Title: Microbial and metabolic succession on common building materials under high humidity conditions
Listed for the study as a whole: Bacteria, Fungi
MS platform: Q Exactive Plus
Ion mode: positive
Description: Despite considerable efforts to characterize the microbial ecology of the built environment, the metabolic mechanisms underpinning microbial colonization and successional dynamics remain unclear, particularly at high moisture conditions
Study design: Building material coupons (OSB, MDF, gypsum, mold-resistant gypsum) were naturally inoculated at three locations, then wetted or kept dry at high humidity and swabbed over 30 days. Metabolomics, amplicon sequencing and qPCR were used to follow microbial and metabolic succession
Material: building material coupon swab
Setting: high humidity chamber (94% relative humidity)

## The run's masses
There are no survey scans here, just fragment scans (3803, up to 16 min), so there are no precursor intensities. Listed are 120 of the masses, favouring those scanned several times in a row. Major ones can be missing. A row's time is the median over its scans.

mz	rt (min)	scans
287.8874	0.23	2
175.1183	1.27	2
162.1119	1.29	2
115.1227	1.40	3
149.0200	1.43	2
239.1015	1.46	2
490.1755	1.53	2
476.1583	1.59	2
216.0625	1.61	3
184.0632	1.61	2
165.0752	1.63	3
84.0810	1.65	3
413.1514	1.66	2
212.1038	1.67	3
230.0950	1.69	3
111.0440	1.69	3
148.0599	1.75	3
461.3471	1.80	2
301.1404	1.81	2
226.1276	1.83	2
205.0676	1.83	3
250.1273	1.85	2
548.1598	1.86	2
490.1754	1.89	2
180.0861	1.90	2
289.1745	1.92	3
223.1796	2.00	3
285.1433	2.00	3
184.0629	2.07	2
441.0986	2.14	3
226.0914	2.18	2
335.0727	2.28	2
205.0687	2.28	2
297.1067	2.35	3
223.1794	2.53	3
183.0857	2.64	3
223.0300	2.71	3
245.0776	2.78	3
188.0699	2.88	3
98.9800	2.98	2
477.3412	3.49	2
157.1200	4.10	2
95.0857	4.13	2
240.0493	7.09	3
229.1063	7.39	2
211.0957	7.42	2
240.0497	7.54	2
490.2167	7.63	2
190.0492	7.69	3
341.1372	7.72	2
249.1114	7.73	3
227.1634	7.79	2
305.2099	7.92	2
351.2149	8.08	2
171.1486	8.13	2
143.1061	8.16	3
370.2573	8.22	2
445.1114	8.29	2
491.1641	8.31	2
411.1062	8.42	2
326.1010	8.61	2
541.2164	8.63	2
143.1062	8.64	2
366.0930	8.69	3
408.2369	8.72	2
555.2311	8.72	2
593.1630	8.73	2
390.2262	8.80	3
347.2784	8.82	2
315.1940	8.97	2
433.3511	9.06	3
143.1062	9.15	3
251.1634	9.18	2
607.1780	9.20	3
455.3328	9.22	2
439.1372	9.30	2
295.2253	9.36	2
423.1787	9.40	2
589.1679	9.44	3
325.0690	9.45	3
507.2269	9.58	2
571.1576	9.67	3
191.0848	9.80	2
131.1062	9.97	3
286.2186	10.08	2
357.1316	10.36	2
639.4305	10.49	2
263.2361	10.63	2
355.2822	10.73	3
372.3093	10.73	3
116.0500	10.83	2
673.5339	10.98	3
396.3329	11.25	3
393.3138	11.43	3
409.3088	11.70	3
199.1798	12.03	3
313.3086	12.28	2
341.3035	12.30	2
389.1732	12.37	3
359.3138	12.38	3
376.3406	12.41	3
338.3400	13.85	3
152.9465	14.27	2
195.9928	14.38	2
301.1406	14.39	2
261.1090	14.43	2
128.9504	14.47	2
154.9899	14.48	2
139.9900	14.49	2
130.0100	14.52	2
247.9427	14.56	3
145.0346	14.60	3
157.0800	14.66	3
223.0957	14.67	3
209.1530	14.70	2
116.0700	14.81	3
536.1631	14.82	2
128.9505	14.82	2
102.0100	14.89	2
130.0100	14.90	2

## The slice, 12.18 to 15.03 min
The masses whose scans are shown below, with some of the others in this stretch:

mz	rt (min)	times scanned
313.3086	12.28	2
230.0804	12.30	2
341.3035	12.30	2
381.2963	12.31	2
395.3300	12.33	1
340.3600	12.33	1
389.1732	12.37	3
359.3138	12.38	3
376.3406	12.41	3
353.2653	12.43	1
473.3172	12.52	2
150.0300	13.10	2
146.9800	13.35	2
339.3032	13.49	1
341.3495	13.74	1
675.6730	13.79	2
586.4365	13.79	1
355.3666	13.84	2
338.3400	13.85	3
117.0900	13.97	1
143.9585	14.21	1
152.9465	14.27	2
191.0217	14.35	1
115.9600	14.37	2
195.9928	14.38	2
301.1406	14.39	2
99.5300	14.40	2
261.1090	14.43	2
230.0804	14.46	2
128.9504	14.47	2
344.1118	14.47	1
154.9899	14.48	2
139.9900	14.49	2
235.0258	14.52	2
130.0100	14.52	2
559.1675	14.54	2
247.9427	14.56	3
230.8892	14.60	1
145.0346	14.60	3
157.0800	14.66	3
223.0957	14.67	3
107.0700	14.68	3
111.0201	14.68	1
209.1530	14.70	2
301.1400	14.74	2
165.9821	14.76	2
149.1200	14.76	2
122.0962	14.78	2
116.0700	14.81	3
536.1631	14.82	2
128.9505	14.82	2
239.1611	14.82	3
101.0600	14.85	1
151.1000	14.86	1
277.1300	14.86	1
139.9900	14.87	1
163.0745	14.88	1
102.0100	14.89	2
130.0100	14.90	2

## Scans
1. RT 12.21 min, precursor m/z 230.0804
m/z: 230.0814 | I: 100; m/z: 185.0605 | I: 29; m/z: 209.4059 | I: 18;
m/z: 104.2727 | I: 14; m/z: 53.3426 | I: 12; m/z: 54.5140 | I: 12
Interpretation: Ion formula probably C13H12NO3+. This scan alone may not settle the call.

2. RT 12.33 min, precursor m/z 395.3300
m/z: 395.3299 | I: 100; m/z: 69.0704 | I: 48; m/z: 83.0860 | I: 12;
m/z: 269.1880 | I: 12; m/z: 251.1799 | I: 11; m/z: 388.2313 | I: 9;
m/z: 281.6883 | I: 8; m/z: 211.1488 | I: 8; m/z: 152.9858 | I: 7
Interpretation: Composition C28H43O+; not identified further. Estimated probability 0.98. Likely class: Steroids and steroid derivatives.
Annotated peaks: 395.3299 = precursor; 251.1799 = C19H23+; 211.1488 = C16H19+; 83.0860 = C6H11+; 69.0704 = C5H9+

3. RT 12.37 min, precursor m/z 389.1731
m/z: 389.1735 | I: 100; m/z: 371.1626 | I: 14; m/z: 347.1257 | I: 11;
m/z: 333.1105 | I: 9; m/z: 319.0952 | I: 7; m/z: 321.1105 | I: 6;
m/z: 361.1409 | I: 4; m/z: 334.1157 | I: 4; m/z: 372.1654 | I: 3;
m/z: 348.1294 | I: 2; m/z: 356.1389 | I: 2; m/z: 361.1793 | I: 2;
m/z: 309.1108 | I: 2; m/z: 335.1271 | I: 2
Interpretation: Composition C25H25O4+; not identified further. Estimated probability 0.97.
Annotated peaks: 389.1735 = precursor; 371.1626 = C25H23O3+ (loss of H2O); 361.1793 = C24H25O3+ (loss of CO); 356.1389 = C24H20O3+•; 347.1257 = C22H19O4+ (loss of C3H6); 335.1271 = C21H19O4+ (loss of C4H6); 333.1105 = C21H17O4+ (loss of C4H8); 321.1105 = C20H17O4+ (loss of C5H8); 319.0952 = C20H15O4+ (loss of C5H10); 309.1108 = C19H17O4+ (loss of C6H8)

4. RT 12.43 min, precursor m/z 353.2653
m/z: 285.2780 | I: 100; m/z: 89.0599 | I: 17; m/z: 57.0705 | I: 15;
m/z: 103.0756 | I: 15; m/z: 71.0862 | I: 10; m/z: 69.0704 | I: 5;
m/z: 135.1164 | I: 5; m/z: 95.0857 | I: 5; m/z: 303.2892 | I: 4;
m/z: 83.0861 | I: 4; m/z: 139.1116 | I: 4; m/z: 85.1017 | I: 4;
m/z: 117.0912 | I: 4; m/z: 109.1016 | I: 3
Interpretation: Ion formula probably C19H38NaO4+. Another ion of the same compound would help confirm this. Estimated probability 0.69.
Annotated peaks: 285.2780 = C18H37O2+ (loss of CHNaO2); 135.1164 = C10H15+; 103.0756 = C5H11O2+; 95.0857 = C7H11+; 83.0861 = C6H11+; 71.0862 = C5H11+; 69.0704 = C5H9+; 57.0705 = C4H9+

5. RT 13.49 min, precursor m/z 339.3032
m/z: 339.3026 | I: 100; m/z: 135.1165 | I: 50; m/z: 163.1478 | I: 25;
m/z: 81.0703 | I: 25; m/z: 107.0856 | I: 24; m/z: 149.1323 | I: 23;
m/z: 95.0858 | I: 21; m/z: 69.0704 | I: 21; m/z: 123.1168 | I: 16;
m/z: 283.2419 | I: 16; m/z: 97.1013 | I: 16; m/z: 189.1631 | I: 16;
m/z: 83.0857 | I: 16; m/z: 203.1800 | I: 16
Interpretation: Ion formula probably C25H39+. Estimated probability 0.58.
Annotated peaks: 339.3026 = precursor; 283.2419 = C21H31+ (loss of C4H8); 203.1800 = C15H23+; 189.1631 = C14H21+; 163.1478 = C12H19+; 149.1323 = C11H17+; 135.1165 = C10H15+; 123.1168 = C9H15+; 107.0856 = C8H11+; 97.1013 = C7H13+; 95.0858 = C7H11+; 83.0857 = C6H11+; 81.0703 = C6H9+; 69.0704 = C5H9+
Chance of each structure for C25H42O2 [M+H-2H2O]+: CC(=CCCC(C)C1CCC2(C)CC3(O)C(C)CCC3C(C)=CCC12)CO, p=11%; CC(=CCCC(C)C1(O)CCC(C)=CCC=C(C)CCC=C(C)CC1)CO, p=4%; other, p=85%

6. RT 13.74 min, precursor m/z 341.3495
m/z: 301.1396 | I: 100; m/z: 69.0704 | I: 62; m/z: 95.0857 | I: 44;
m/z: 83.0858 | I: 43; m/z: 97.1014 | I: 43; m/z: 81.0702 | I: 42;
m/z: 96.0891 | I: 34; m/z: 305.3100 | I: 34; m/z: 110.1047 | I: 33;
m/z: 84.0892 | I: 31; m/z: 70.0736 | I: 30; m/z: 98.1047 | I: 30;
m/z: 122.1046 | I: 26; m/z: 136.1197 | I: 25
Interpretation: By mass alone: 97.1014 C7H13+, 95.0857 C7H11+, 83.0858 C6H11+, 81.0702 C6H9+, 69.0704 C5H9+.

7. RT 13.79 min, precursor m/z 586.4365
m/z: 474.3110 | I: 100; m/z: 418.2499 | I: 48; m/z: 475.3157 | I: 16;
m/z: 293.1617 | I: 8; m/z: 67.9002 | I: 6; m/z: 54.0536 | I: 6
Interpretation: Ion formula probably C36H61NO3P+. Estimated probability 0.66.
Annotated peaks: 474.3110 = C28H45NO3P+; 418.2499 = C24H37NO3P+

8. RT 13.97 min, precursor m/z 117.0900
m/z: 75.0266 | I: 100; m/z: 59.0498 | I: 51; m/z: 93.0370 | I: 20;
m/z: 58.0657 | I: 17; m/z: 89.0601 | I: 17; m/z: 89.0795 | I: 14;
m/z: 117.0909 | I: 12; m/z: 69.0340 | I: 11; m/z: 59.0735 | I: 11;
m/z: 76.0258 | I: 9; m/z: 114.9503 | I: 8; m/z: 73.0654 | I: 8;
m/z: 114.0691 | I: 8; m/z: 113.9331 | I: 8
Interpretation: Composition C6H13O2+; not identified further. This scan alone may not settle the call. Much of the strong signal is not assigned to this ion.

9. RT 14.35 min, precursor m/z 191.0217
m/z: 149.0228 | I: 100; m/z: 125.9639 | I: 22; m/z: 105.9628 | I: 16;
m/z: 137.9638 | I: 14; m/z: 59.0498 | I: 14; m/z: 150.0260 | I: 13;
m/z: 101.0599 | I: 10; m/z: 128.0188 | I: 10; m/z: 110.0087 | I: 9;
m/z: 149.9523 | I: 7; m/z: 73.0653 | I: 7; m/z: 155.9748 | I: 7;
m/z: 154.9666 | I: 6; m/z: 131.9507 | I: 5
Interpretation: By mass alone: 59.0498 C3H7O+.

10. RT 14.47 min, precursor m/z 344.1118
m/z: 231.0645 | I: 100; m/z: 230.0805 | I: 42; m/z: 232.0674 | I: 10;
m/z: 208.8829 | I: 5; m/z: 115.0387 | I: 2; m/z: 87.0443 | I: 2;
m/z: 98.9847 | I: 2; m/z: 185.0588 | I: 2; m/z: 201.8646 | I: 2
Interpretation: [M+H]+ of C18H17NO6; a weak lead is Pestalamide A, CC(CC(=O)NC(=O)c1coc(Cc2ccccc2)cc1=O)C(=O)O or something close to it. Estimated probability 0.52. Likely class: Pyrans.
Annotated peaks: 231.0645 = C13H11O4+; 230.0805 = C13H12NO3+
Chance of each structure for C18H17NO6 [M+H]+: Pestalamide A, CC(CC(=O)NC(=O)c1coc(Cc2ccccc2)cc1=O)C(=O)O, p=33%; CC(CC(=O)O)C(=O)NC(=O)c1coc(Cc2ccccc2)cc1=O (in silico), p=3%; other, p=64%

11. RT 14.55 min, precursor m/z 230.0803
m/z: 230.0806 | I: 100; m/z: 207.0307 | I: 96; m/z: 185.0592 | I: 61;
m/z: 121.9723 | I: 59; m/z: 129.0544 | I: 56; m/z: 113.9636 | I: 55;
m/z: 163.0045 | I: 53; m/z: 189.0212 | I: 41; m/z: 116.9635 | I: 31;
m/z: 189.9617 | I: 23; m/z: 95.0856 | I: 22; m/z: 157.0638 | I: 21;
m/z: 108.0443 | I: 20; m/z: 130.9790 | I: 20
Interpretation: Ion formula probably C13H12NO3+.

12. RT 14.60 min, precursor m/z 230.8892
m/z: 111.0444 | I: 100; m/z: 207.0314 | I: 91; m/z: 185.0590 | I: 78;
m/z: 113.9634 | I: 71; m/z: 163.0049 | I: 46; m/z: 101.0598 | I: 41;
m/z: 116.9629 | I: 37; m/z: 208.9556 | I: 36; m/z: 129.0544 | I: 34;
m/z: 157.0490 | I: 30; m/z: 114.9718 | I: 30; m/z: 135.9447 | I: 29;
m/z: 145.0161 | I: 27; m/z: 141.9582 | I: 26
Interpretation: Ion formula probably C4HBrNaO5+.

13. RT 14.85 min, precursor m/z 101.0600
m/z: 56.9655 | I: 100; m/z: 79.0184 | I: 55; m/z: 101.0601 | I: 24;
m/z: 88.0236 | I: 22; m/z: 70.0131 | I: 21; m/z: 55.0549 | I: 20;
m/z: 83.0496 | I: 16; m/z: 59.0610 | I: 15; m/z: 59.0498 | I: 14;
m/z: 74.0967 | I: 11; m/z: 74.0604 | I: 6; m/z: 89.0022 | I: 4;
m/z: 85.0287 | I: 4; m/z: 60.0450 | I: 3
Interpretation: Ion C5H9O2+, likely [M+H]+ of C5H8O2; structure open. Much of the strong signal is not assigned to this ion.

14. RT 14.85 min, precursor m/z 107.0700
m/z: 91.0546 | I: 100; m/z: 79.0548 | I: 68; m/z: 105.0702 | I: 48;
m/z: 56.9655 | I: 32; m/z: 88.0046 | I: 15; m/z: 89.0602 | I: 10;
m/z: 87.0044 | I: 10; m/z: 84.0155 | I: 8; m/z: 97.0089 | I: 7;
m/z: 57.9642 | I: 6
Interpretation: Ion formula probably C4H11O3+. Much of the strong signal is not assigned to this ion.

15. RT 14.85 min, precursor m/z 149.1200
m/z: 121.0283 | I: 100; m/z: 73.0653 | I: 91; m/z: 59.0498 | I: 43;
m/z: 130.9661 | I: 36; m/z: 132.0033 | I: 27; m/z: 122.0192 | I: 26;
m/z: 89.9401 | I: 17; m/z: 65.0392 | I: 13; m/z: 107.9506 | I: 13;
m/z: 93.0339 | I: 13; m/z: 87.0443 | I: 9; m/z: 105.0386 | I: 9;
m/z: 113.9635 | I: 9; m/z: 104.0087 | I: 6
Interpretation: No annotation.

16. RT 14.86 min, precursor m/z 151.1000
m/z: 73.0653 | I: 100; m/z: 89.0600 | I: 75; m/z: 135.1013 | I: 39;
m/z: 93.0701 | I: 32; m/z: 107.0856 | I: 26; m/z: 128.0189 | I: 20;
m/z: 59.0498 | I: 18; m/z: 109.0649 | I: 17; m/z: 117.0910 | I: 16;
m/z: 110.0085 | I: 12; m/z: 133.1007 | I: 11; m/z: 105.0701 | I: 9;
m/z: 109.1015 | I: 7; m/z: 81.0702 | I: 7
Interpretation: By mass alone: 109.1015 C8H13+, 109.0649 C7H9O+, 107.0856 C8H11+, 105.0701 C8H9+, 93.0701 C7H9+, 81.0702 C6H9+.

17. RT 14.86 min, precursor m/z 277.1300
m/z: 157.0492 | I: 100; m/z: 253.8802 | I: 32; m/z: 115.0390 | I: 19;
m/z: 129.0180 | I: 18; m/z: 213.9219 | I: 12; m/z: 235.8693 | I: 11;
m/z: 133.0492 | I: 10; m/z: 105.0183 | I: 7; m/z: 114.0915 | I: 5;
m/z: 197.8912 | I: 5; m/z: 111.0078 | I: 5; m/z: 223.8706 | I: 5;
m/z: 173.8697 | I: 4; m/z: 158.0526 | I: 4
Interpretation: By mass alone: 115.0390 C5H7O3+, 114.0915 C6H12NO+, 105.0183 C3H5O4+.

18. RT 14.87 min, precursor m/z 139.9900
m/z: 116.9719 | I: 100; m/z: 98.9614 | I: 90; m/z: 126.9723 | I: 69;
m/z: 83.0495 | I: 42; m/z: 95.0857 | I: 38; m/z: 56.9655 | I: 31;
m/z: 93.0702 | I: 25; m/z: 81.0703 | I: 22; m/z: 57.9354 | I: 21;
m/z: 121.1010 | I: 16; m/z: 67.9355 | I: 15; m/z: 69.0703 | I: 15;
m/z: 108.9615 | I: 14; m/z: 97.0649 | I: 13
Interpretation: Not annotated.

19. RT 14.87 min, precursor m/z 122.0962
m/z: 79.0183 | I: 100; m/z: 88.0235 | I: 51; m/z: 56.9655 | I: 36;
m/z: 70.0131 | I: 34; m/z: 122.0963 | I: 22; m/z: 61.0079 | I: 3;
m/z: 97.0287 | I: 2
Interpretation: Composition C8H12N+; not identified further. This scan alone may not settle the call. Much of the strong signal is not assigned to this ion.

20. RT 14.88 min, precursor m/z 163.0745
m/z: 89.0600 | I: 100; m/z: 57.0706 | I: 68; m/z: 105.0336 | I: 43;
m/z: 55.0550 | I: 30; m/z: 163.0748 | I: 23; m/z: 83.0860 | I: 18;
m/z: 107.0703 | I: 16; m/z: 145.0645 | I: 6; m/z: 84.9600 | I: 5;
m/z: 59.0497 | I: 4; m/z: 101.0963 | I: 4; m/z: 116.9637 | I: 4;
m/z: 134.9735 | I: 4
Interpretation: Composition C10H11O2+; not identified further. May be an in-source fragment.

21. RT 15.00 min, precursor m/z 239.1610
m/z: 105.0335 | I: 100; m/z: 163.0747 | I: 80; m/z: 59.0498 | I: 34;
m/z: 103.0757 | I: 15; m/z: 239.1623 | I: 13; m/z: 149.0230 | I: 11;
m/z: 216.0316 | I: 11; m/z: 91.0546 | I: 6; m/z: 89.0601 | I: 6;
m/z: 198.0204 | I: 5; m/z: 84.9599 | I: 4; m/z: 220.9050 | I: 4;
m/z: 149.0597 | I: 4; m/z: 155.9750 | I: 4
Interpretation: Ion formula probably C12H24NaO3+. This spectrum alone may not be enough to confirm it.

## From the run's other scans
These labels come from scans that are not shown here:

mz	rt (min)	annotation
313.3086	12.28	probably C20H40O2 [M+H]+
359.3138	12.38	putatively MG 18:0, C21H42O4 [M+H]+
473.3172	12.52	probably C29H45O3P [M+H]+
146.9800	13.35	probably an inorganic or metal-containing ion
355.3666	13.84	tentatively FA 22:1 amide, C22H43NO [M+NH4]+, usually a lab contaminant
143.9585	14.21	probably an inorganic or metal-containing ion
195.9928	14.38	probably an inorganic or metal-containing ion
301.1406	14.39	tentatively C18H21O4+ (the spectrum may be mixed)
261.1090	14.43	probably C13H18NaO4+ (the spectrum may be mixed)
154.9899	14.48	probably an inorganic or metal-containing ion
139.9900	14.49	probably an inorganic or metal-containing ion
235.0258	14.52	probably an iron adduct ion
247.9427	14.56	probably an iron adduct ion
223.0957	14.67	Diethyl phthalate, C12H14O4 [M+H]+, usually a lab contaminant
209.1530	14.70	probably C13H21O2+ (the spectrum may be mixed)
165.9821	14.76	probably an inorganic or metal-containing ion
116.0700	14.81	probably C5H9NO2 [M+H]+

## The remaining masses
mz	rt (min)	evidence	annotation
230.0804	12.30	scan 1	tentatively C13H12NO3+
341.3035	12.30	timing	probably [M+H-H2O]+ of the molecule that gives 359.3138 (putatively MG 18:0)
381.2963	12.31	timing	probably [M+Na]+ of the molecule that gives 359.3138 (putatively MG 18:0)
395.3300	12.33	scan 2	C28H43O+
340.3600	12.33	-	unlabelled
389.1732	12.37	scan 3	C25H25O4+
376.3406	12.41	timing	probably [M+NH4]+ of the molecule that gives 359.3138 (putatively MG 18:0)
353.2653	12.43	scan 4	tentatively C19H38NaO4+
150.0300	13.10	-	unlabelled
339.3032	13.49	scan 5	tentatively C25H39+
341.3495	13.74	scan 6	unlabelled
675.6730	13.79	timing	probably [2M+H]+ of the molecule that gives 355.3666 (tentatively FA 22:1 amide), usually a lab contaminant
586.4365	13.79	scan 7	tentatively C36H61NO3P+
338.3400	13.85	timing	probably [M+H]+ of the molecule that gives 355.3666 (tentatively FA 22:1 amide), usually a lab contaminant
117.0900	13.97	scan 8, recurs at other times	probably C6H13O2+ (the spectrum may be mixed) (perhaps background, or a peak's tail)
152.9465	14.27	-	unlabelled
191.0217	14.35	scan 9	unlabelled
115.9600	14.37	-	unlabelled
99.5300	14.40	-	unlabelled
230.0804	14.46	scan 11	tentatively C13H12NO3+
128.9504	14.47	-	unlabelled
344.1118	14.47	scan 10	tentatively Pestalamide A or an isomer, C18H17NO6 [M+H]+
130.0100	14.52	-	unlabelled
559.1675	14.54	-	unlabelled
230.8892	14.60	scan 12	tentatively C4HBrNaO5+
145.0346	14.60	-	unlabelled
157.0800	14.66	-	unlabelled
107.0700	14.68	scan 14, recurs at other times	tentatively C4H11O3+ (the spectrum may be mixed) (perhaps background, or a peak's tail)
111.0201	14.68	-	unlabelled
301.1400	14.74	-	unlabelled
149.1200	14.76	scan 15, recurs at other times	unlabelled (perhaps background, or a peak's tail)
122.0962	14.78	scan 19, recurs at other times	probably C8H12N+ (the spectrum may be mixed) (perhaps background, or a peak's tail)
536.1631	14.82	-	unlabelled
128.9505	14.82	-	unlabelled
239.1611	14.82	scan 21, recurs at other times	tentatively C12H24NaO3+ (perhaps background, or a peak's tail)
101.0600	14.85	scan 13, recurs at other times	probably C5H8O2 [M+H]+ (the spectrum may be mixed) (perhaps background, or a peak's tail)
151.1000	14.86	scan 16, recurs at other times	unlabelled (perhaps background, or a peak's tail)
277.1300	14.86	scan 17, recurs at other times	unlabelled (perhaps background, or a peak's tail)
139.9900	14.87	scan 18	unlabelled
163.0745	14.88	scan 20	probably C10H11O2+
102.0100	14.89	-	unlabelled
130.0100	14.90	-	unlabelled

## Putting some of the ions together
- At 12.38 min, 4 masses probably come from one molecule, putatively MG 18:0 (C21H42O4): 359.3138 [M+H]+, 381.2963 [M+Na]+, 376.3406 [M+NH4]+ and 341.3035 [M+H-H2O]+.
- At 13.84 min, 3 masses probably come from one molecule, tentatively FA 22:1 amide (C22H43NO), usually a lab contaminant: 355.3666 [M+NH4]+, 338.3400 [M+H]+ and 675.6730 [2M+H]+.